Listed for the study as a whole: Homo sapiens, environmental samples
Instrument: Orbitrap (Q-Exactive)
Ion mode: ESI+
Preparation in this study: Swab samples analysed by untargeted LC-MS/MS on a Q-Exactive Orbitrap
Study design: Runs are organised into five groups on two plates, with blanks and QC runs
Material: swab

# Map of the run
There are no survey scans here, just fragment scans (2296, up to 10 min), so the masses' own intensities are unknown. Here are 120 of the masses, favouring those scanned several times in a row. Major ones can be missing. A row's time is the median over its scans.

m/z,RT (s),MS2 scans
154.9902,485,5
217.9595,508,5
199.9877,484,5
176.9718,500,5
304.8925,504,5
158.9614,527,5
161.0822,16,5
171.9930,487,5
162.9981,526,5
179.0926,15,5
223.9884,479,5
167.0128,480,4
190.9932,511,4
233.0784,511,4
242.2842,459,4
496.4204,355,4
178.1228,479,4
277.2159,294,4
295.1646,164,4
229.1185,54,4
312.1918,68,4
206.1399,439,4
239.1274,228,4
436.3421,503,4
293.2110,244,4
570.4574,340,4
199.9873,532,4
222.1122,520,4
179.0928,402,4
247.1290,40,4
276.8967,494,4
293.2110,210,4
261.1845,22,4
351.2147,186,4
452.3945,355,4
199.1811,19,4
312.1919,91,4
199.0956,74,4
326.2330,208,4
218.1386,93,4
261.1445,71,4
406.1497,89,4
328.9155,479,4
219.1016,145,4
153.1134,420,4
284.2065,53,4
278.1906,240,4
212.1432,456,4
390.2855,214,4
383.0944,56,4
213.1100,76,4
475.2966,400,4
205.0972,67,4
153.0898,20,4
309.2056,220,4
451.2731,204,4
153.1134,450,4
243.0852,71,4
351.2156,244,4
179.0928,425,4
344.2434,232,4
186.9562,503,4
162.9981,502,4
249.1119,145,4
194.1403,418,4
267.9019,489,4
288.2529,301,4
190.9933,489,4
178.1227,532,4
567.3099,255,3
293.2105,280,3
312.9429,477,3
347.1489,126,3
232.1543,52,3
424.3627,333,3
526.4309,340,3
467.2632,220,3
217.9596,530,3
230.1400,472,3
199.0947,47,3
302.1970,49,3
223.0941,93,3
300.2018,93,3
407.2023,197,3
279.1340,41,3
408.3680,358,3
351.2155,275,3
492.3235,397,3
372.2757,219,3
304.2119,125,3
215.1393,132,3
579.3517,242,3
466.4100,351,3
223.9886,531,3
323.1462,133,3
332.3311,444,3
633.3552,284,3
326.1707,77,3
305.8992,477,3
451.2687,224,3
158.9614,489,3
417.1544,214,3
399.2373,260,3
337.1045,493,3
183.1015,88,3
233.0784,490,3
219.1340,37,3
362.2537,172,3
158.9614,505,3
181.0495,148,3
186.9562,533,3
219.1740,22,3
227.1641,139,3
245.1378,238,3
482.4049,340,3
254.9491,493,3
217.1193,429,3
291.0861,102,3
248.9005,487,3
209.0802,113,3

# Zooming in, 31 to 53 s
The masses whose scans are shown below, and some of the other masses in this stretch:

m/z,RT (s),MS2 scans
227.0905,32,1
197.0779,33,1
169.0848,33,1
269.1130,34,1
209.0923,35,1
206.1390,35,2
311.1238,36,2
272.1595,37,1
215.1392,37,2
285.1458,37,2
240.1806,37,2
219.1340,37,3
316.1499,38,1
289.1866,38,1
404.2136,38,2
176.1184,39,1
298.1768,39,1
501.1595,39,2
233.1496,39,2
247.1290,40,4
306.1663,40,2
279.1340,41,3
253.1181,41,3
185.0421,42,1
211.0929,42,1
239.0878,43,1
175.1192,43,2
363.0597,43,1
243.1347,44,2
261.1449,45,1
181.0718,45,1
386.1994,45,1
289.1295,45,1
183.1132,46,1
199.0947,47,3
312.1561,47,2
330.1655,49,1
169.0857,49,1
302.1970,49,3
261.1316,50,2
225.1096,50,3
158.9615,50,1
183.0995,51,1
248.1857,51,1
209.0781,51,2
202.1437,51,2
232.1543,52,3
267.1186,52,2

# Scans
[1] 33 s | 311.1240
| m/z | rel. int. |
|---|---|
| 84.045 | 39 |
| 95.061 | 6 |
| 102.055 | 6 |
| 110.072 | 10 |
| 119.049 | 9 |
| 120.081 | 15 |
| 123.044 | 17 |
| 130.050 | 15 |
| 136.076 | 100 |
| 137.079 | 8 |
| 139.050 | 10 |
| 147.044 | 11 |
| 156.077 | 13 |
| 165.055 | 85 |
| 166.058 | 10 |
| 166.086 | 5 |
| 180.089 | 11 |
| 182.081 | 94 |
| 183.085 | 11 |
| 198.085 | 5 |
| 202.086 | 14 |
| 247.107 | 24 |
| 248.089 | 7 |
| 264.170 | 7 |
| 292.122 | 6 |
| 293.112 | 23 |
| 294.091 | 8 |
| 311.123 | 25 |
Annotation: Likely Glutamyltyrosine, NC(CCC(=O)NC(Cc1ccc(O)cc1)C(=O)O)C(=O)O (C14H18N2O6, [M+H]+). (p = 0.88). Class: Carboxylic acids and derivatives.
Peaks: 84.045 C4H6NO+; 95.061 C5H7N2+; 102.055 C4H8NO2+ (piece *CCC(N)C(=O)O); 119.049 C8H7O+; 120.081 C8H10N+ phenylalanine immonium; 123.044 C7H7O2+; 130.050 C5H8NO3+ (piece *C(=O)CCC(N)C(=O)O); 136.076 C8H10NO+ tyrosine immonium; 139.050 C6H7N2O2+; 147.044 C9H7O2+; 165.055 C9H9O3+ (piece *C(Cc1ccc(O)cc1)C(=O)O); 166.086 C9H12NO2+; 180.089 C9H12N2O2+•; 182.081 C9H12NO3+ (piece *NC(Cc1ccc(O)cc1)C(=O)O); 202.086 C12H12NO2+; 247.107 C13H15N2O3+ (loss of CH2O2 + H2O); 293.112 C14H17N2O5+ (loss of H2O); 311.123 C14H19N2O6+ (precursor)
Structure candidates for C14H18N2O6 [M+H]+, most likely first: Glutamyltyrosine, NC(CCC(=O)NC(Cc1ccc(O)cc1)C(=O)O)C(=O)O: 0.88; not listed: 0.12

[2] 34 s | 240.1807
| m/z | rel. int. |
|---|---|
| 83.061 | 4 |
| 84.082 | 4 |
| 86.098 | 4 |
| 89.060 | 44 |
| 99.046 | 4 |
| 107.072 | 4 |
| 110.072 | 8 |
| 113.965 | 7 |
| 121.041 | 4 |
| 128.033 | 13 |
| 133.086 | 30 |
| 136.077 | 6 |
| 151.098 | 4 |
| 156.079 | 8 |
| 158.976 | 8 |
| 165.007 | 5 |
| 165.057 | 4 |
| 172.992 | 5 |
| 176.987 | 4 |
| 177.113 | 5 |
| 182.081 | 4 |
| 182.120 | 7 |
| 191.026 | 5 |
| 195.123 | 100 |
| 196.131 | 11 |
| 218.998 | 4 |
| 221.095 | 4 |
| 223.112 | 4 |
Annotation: Likely 3,6,9,12-Tetraoxatetradecan-1-ol, CCOCCOCCOCCOCCO (C10H22O5, [M+NH4]+). (p = 0.72). Class: Organooxygen compounds. This scan alone may not settle the call.
Peaks: 89.060 C4H9O2+; 177.113 C8H17O4+; 195.123 C8H19O5+ (loss of C2H7N)
Structure candidates for C10H22O5 [M+NH4]+, most likely first: 3,6,9,12-Tetraoxatetradecan-1-ol, CCOCCOCCOCCOCCO: 0.72; not listed: 0.28

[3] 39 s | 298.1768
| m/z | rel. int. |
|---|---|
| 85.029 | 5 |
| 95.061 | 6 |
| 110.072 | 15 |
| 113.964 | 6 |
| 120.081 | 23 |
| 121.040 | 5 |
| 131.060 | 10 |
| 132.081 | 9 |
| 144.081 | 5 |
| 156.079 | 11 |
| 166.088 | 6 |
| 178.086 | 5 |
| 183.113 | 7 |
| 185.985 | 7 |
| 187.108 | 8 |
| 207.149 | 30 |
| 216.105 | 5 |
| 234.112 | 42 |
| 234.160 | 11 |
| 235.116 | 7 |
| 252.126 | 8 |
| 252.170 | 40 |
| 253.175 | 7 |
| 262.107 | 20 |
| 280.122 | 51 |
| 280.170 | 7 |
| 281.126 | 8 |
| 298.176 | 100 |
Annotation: Precursor loses CH2O2 + H2O to 234.160. Small ions: 144.081 C10H10N+, 132.081 C9H10N+, 120.081 C8H10N+, 95.061 C5H7N2+, 85.029 C4H5O2+.

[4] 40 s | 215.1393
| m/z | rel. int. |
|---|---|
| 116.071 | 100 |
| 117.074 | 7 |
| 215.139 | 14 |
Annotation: Ion formula probably C10H19N2O3+. (p = 0.65).
Peaks: 116.071 C5H10NO2+ (loss of C5H9NO); 215.139 C10H19N2O3+ (precursor)

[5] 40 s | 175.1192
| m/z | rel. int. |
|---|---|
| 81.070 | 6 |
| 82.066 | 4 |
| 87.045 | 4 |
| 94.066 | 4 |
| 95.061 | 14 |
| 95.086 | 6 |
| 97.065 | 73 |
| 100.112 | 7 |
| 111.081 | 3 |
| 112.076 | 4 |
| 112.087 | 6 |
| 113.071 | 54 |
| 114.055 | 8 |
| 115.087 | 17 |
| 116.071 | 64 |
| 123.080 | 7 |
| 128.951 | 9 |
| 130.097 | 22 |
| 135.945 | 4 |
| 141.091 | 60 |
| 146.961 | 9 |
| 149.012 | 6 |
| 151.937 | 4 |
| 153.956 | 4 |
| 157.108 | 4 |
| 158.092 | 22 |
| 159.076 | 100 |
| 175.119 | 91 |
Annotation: Ion C6H15N4O2+, likely [M+H]+ of C6H14N4O2; structure open.

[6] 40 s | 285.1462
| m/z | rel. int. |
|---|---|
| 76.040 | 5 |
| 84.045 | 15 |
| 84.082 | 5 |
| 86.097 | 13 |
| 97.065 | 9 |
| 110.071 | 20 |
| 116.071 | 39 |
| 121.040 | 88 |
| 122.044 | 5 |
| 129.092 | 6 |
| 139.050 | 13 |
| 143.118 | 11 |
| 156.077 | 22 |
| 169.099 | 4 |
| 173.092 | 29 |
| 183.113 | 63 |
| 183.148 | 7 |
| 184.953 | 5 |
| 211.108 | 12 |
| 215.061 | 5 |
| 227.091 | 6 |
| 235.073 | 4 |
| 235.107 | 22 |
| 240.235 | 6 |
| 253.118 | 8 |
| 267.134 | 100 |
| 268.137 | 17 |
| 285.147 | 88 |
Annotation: Small ions: 173.092 C7H13N2O3+, 143.118 C7H15N2O+, 139.050 C6H7N2O2+, 116.071 C5H10NO2+, 110.071 C5H8N3+, 97.065 C6H9O+, 86.097 C5H12N+, 84.045 C4H6NO+.

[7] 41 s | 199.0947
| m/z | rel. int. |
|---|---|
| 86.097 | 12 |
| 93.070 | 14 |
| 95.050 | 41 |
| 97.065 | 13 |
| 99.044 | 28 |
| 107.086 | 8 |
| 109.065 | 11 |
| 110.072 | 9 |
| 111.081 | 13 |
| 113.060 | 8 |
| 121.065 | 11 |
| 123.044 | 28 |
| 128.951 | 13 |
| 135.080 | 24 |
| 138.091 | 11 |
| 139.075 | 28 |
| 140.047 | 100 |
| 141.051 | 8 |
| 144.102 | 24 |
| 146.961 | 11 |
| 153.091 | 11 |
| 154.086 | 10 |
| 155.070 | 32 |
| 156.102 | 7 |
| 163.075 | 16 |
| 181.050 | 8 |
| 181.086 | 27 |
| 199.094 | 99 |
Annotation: Precursor loses H2O to 181.086. Small ions: 135.080 C9H11O+, 123.044 C7H7O2+, 121.065 C8H9O+, 113.060 C6H9O2+.

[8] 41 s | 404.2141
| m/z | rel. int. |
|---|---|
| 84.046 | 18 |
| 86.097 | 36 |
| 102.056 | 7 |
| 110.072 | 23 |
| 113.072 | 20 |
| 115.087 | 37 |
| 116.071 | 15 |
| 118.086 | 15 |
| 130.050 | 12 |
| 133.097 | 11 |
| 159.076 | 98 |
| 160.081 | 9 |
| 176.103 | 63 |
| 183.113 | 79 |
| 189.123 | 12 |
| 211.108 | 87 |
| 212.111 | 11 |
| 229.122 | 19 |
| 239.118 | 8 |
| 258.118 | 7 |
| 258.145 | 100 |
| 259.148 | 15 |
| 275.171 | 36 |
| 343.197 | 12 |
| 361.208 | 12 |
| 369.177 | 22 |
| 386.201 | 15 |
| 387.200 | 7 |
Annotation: [M+H]+ of C16H29N5O7; a weak lead is CC(C)C(NC(=O)C(N)CCC(=O)O)C(=O)NC(CCCNC(N)=O)C(=O)O or something close to it. (p = 0.64).
Peaks: 86.097 C5H12N+; 110.072 C5H8N3+; 115.087 C5H11N2O+; 116.071 C5H10NO2+; 118.086 C5H12NO2+; 130.050 C5H8NO3+; 133.097 C5H13N2O2+; 159.076 C6H11N2O3+; 176.103 C6H14N3O3+; 183.113 C9H15N2O2+; 189.123 C8H17N2O3+; 211.108 C10H15N2O3+; 239.118 C15H15N2O+; 258.145 C11H20N3O4+; 275.171 C11H23N4O4+; 343.197 C15H27N4O5+ (loss of CH3NO2); 361.208 C15H29N4O6+ (loss of HNCO); 369.177 C16H25N4O6+ (loss of H2O + NH3)

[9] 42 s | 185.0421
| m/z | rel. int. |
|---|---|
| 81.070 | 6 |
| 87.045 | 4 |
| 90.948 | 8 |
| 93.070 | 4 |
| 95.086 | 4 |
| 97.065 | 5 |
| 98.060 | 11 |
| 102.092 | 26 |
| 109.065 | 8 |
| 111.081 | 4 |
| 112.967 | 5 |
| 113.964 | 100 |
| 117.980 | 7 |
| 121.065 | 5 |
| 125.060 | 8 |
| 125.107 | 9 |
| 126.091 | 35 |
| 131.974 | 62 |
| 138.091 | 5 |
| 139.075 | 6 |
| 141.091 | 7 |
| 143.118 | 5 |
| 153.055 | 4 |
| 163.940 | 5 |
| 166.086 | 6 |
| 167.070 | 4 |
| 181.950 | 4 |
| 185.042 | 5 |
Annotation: Ion formula probably C6H10NaO5+. The call may need more than this one scan. Some main peaks are unassigned, so the spectrum may be mixed.

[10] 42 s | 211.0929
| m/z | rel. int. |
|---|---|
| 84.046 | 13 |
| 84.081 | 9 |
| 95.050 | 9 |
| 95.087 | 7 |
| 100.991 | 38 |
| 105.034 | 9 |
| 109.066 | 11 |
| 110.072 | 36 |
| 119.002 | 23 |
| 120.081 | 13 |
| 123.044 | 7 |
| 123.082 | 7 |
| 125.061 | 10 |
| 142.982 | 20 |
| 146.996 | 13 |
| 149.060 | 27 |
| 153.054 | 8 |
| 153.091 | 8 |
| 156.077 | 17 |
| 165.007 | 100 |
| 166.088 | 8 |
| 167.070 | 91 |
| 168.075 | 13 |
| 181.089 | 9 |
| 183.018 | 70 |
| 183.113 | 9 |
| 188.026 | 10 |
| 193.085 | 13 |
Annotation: Small ions: 156.077 C6H10N3O2+.

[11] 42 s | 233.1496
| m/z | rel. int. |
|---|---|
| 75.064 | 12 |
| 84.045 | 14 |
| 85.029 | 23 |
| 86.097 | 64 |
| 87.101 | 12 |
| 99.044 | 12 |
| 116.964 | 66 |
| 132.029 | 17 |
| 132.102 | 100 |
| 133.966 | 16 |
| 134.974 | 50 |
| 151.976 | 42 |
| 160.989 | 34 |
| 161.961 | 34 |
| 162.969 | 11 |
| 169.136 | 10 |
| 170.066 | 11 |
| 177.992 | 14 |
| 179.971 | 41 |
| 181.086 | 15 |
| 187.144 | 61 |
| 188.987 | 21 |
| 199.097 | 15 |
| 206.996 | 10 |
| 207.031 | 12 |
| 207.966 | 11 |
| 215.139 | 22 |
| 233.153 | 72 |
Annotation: Precursor loses H2O to 215.139, CH2O2 to 187.144. Small ions: 132.102 C6H14NO2+, 99.044 C5H7O2+, 86.097 C5H12N+, 85.029 C4H5O2+, 84.045 C4H6NO+.

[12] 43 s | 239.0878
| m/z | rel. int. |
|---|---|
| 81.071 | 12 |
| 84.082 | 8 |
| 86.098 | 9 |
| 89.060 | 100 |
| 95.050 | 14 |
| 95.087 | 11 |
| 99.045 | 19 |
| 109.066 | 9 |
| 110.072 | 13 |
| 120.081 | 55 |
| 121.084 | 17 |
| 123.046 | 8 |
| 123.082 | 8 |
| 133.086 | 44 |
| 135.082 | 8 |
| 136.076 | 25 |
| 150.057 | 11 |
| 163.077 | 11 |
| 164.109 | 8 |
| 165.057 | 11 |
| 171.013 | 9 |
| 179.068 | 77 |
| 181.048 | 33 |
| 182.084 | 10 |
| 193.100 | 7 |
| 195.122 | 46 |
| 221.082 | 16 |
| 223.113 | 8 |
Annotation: Precursor loses C2H4O2 to 179.068. Small ions: 133.086 C6H13O3+, 99.045 C5H7O2+, 95.050 C6H7O+, 89.060 C4H9O2+.

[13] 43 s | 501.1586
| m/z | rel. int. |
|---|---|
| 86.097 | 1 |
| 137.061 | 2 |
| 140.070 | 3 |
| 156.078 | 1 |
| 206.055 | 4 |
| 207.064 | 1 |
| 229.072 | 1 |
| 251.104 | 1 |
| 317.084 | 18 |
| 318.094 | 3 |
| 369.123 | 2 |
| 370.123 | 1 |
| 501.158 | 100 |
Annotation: [M+Na]+ of C20H30O13; a weak lead is COc1cc(OC)c(OC2OC(COC3OCC(O)(CO)C3O)C(O)C(O)C2O)c(OC)c1 or something close to it. (p = 0.51). Class: Organooxygen compounds.
Peaks: 206.055 C9H11NaO4+•; 229.072 C10H13O6+; 317.084 C11H18NaO9+; 501.158 C20H30NaO13+ (precursor)

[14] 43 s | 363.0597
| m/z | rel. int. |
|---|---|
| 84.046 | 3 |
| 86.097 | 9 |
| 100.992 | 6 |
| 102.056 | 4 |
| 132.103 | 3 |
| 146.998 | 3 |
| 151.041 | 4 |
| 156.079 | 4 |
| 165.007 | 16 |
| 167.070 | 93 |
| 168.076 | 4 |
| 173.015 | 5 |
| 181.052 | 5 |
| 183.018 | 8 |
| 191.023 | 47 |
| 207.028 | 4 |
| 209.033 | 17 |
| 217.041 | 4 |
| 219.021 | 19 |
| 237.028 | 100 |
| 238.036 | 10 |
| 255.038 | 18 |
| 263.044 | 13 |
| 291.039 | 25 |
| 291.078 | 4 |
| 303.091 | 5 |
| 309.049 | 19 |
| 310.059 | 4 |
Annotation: Small ions: 86.097 C5H12N+. Formula candidates: C11H15N4O8S+, score 0.24.

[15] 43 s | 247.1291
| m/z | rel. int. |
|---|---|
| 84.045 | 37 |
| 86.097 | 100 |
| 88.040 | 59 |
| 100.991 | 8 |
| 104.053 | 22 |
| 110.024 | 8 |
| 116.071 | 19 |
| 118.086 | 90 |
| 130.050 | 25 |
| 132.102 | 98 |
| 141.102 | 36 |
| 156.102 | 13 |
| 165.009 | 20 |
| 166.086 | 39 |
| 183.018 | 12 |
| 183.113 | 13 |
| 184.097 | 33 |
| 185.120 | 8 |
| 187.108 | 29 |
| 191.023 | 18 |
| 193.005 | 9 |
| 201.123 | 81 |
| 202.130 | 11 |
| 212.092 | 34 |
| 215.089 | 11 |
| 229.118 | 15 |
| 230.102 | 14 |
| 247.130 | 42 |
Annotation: Ion C10H19N2O5+, likely [M+H]+ of C10H18N2O5; structure open. (p = 0.98). Class: Carboxylic acids and derivatives.
Peaks: 84.045 C4H6NO+; 86.097 C5H12N+; 88.040 C3H6NO2+; 110.024 C5H4NO2+; 116.071 C5H10NO2+; 118.086 C5H12NO2+; 130.050 C5H8NO3+; 132.102 C6H14NO2+; 141.102 C7H13N2O+; 156.102 C8H14NO2+ (loss of C2H5NO3); 166.086 C9H12NO2+; 183.113 C9H15N2O2+ (loss of CH2O2 + H2O); 184.097 C9H14NO3+ (loss of CH5NO2); 187.108 C8H15N2O3+ (loss of C2H4O2); 201.123 C9H17N2O3+ (loss of CH2O2); 212.092 C10H14NO4+ (loss of H2O + NH3); 229.118 C10H17N2O4+ (loss of H2O); 230.102 C10H16NO5+ (loss of NH3); 247.130 C10H19N2O5+ (precursor)

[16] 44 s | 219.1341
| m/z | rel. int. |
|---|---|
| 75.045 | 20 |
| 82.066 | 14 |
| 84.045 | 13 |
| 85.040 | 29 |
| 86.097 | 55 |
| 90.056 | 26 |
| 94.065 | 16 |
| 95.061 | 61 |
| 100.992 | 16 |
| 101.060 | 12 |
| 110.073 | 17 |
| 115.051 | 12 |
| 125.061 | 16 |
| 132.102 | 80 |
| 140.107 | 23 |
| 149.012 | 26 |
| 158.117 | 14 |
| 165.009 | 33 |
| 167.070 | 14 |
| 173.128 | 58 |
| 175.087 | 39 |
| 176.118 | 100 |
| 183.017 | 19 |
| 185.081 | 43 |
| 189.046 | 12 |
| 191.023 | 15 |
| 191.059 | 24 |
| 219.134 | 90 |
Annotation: Ion C9H19N2O4+, likely [M+H]+ of C9H18N2O4; structure open. (p = 0.79). Class: Carboxylic acids and derivatives.
Peaks: 75.045 C3H7O2+; 82.066 C5H8N+; 84.045 C4H6NO+; 85.040 C3H5N2O+; 86.097 C5H12N+; 90.056 C3H8NO2+; 94.065 C6H8N+; 95.061 C5H7N2+; 101.060 C5H9O2+; 115.051 C4H7N2O2+; 132.102 C6H14NO2+ (loss of C3H5NO2); 140.107 C8H14NO+ (loss of CH5NO3); 158.117 C8H16NO2+ (loss of CH3NO2); 173.128 C8H17N2O2+ (loss of CH2O2); 219.134 C9H19N2O4+ (precursor)
Structure candidates for C9H18N2O4 [M+H]+, most likely first: Serylleucine, CC(C)CC(NC(=O)C(N)CO)C(=O)O: 0.32; CC(C)CC(NC(=O)C(O)CN)C(=O)O: 0.04; Ser-Ile, CCC(C)C(NC(=O)C(N)CO)C(=O)O: 0.04; not listed: 0.60

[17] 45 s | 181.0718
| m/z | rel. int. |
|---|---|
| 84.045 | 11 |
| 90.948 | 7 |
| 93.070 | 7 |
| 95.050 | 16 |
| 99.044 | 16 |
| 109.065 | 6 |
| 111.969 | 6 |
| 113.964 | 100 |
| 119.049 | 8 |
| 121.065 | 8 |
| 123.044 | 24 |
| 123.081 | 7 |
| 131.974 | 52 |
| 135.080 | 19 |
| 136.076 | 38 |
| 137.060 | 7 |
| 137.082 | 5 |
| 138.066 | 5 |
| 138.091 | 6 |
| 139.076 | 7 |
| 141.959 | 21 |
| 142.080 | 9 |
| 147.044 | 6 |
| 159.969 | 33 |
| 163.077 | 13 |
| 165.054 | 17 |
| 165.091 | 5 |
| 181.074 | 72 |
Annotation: Small ions: 138.066 C6H8N3O+, 136.076 C8H10NO+, 135.080 C9H11O+, 123.081 C8H11O+, 123.044 C7H7O2+, 121.065 C8H9O+, 109.065 C7H9O+, 84.045 C4H6NO+.

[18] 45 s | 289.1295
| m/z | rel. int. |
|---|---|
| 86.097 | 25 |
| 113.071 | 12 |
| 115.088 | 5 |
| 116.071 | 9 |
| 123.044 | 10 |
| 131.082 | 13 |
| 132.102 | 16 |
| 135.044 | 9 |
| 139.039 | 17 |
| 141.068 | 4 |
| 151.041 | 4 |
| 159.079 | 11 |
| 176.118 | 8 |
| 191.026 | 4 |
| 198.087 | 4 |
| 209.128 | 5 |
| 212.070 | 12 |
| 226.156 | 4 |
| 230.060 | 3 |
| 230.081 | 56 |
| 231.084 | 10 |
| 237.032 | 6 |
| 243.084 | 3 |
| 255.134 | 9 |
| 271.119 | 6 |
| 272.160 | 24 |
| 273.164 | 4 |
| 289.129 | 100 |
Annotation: Ion C14H17N4O3+, likely [M+H]+ of C14H16N4O3; structure open. This scan alone may not settle the call. (p = 0.72).
Peaks: 86.097 C5H12N+; 113.071 C5H9N2O+; 116.071 C5H10NO2+; 123.044 C7H7O2+; 131.082 C5H11N2O2+; 135.044 C8H7O2+; 139.039 C7H7O3+; 159.079 C9H9N3+•; 176.118 C10H14N3+; 198.087 C8H12N3O3+ (loss of C6H5N); 212.070 C13H10NO2+ (loss of CH7N3O); 230.081 C13H12NO3+ (loss of CH5N3); 271.119 C14H15N4O2+ (loss of H2O); 289.129 C14H17N4O3+ (precursor)

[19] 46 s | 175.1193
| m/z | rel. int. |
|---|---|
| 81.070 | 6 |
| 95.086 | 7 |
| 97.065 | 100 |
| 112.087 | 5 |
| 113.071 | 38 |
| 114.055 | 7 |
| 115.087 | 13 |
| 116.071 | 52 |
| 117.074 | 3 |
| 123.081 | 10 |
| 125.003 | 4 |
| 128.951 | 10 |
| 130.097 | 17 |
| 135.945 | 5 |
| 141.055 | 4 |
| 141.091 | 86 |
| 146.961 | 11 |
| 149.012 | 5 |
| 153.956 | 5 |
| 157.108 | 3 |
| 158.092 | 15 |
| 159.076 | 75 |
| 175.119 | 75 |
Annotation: Ion formula C6H15N4O2+; adduct and structure open.

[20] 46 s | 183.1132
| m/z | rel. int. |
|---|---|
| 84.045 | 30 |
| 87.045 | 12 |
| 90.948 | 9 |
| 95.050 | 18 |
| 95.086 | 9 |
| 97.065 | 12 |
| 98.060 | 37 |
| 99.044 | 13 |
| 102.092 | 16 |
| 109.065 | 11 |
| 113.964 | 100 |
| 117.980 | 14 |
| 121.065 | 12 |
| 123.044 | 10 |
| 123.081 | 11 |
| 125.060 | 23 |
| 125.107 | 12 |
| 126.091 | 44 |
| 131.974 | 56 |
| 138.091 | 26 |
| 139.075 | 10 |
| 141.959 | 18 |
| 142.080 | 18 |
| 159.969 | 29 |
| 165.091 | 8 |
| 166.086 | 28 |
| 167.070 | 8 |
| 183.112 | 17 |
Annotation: Ion formula C9H15N2O2+; adduct and structure open. Possibly formed in the source. (p = 0.90).
Peaks: 84.045 C4H6NO+ (loss of C5H9NO); 87.045 C4H7O2+ (loss of C5H8N2); 95.050 C6H7O+ (loss of C3H8N2O); 95.086 C7H11+ (loss of C2H4N2O2); 97.065 C6H9O+ (loss of C3H6N2O); 98.060 C5H8NO+ (loss of C4H7NO); 99.044 C5H7O2+ (loss of C4H8N2); 102.092 C5H12NO+ (loss of C4H3NO); 109.065 C7H9O+ (loss of C2H6N2O); 121.065 C8H9O+ (loss of CH6N2O); 123.044 C7H7O2+ (loss of C2H8N2); 123.081 C8H11O+ (loss of CH4N2O); 125.060 C7H9O2+ (loss of C2H6N2); 125.107 C7H13N2+ (loss of C2H2O2); 126.091 C7H12NO+ (loss of C2H3NO); 138.091 C8H12NO+ (loss of CH3NO); 139.075 C8H11O2+ (loss of CH4N2); 166.086 C9H12NO2+ (loss of NH3); 183.112 C9H15N2O2+ (precursor)

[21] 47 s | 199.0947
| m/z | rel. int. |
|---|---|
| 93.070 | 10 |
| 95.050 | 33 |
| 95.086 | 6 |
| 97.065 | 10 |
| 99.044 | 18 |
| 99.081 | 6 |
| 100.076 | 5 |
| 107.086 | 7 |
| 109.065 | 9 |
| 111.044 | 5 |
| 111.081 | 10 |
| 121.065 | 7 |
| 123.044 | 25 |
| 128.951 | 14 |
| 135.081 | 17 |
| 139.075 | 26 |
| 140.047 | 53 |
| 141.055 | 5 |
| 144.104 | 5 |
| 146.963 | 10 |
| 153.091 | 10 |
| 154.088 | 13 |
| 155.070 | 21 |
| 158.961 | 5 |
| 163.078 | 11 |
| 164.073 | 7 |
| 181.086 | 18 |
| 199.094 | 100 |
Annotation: Small ions: 155.070 C8H11O3+, 141.055 C7H9O3+, 135.081 C9H11O+, 123.044 C7H7O2+, 121.065 C8H9O+, 111.044 C6H7O2+, 99.081 C6H11O+.

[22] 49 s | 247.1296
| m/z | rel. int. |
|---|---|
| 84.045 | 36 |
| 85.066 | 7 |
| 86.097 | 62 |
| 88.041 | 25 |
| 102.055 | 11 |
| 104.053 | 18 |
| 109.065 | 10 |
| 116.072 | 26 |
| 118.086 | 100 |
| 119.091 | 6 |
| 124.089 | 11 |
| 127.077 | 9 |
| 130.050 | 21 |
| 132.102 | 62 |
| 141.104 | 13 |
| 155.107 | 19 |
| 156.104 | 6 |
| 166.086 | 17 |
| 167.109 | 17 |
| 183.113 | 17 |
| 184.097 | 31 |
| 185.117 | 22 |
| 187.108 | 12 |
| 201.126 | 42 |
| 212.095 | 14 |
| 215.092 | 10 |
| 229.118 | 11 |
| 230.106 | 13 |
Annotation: Ion C10H19N2O5+, likely [M+H]+ of C10H18N2O5; structure open. (p = 0.97). Class: Carboxylic acids and derivatives.
Peaks: 84.045 C4H6NO+; 86.097 C5H12N+; 102.055 C4H8NO2+; 109.065 C7H9O+; 118.086 C5H12NO2+; 130.050 C5H8NO3+; 132.102 C6H14NO2+; 155.107 C9H15O2+ (loss of CH4N2O3); 166.086 C9H12NO2+; 183.113 C9H15N2O2+ (loss of CH2O2 + H2O); 184.097 C9H14NO3+ (loss of CH5NO2); 187.108 C8H15N2O3+ (loss of C2H4O2); 229.118 C10H17N2O4+ (loss of H2O)

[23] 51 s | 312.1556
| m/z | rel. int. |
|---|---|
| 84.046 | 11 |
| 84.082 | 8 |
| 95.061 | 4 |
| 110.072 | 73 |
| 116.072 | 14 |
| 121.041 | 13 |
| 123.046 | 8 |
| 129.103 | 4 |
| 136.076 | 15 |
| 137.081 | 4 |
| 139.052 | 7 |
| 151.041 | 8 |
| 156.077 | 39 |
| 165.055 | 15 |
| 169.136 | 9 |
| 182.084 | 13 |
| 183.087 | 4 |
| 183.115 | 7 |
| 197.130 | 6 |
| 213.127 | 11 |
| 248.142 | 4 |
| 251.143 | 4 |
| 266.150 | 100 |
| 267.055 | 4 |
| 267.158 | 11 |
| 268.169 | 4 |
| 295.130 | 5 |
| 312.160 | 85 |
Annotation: Precursor loses CH2O2 to 266.150. Formula candidates: C14H22N3O5+, score 0.86. The first would be C14H21N3O5 as [M+H]+. If C14H22N3O5+: fragment formulas: 295.130 C14H19N2O5+, 266.150 C13H20N3O3+, 165.055 C9H9O3+, 156.077 C6H10N3O2+, 136.076 C8H10NO+, 110.072 C5H8N3+, 95.061 C5H7N2+. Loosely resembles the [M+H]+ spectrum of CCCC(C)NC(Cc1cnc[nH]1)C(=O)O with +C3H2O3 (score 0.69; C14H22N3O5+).

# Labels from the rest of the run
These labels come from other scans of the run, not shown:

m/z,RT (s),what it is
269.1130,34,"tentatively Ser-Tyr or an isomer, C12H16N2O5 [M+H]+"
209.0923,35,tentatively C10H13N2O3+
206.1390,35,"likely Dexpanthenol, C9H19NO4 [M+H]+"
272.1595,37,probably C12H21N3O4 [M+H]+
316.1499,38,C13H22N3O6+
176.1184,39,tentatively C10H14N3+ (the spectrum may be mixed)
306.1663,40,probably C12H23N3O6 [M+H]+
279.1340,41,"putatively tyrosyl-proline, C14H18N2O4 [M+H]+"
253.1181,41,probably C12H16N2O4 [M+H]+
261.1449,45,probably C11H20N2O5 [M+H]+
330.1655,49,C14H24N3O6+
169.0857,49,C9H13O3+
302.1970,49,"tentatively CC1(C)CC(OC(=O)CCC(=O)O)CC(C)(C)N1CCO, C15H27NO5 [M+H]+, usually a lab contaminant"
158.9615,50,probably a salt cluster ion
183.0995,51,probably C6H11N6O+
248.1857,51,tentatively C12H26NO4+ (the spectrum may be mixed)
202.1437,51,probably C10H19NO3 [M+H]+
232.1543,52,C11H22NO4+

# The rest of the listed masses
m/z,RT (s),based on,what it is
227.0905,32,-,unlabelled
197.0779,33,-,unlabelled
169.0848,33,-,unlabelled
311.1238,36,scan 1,"likely Glutamyltyrosine, C14H18N2O6 [M+H]+"
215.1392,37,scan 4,tentatively C10H19N2O3+
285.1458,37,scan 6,unlabelled
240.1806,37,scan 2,"likely 3,6,9,12-Tetraoxatetradecan-1-ol, C10H22O5 [M+NH4]+, usually a lab contaminant"
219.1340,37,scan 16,probably C9H18N2O4 [M+H]+
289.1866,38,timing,probably [M+NH4]+ of the molecule that gives 272.1595 (C12H21N3O4)
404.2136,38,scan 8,"tentatively CC(C)C(NC(=O)C(N)CCC(=O)O)C(=O)NC(CCCNC(N)=O)C(=O)O or an isomer, C16H29N5O7 [M+H]+"
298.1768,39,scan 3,unlabelled
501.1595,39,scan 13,"tentatively COc1cc(OC)c(OC2OC(COC3OCC(O)(CO)C3O)C(O)C(O)C2O)c(OC)c1 or an isomer, C20H30O13 [M+Na]+"
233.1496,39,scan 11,unlabelled
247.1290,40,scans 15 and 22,probably C10H18N2O5 [M+H]+
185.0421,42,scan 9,tentatively C6H10NaO5+ (the spectrum may be mixed)
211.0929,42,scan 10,unlabelled
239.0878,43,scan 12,unlabelled
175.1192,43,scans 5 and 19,probably C6H14N4O2 [M+H]+
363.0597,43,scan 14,unlabelled
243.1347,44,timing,probably [M+H-H2O]+ of the molecule that gives 261.1449 (C11H20N2O5)
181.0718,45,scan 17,unlabelled
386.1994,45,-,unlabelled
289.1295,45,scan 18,probably C14H16N4O3 [M+H]+
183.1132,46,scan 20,probably C9H15N2O2+
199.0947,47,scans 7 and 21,unlabelled
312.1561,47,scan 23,unlabelled
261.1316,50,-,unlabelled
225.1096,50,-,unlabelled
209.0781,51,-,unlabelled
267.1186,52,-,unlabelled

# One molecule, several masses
- At 37 s, 2 masses probably come from one molecule, C12H21N3O4: 272.1595 [M+H]+ and 289.1866 [M+NH4]+.
- At 45 s, 2 masses probably come from one molecule, C11H20N2O5: 261.1449 [M+H]+ and 243.1347 [M+H-H2O]+.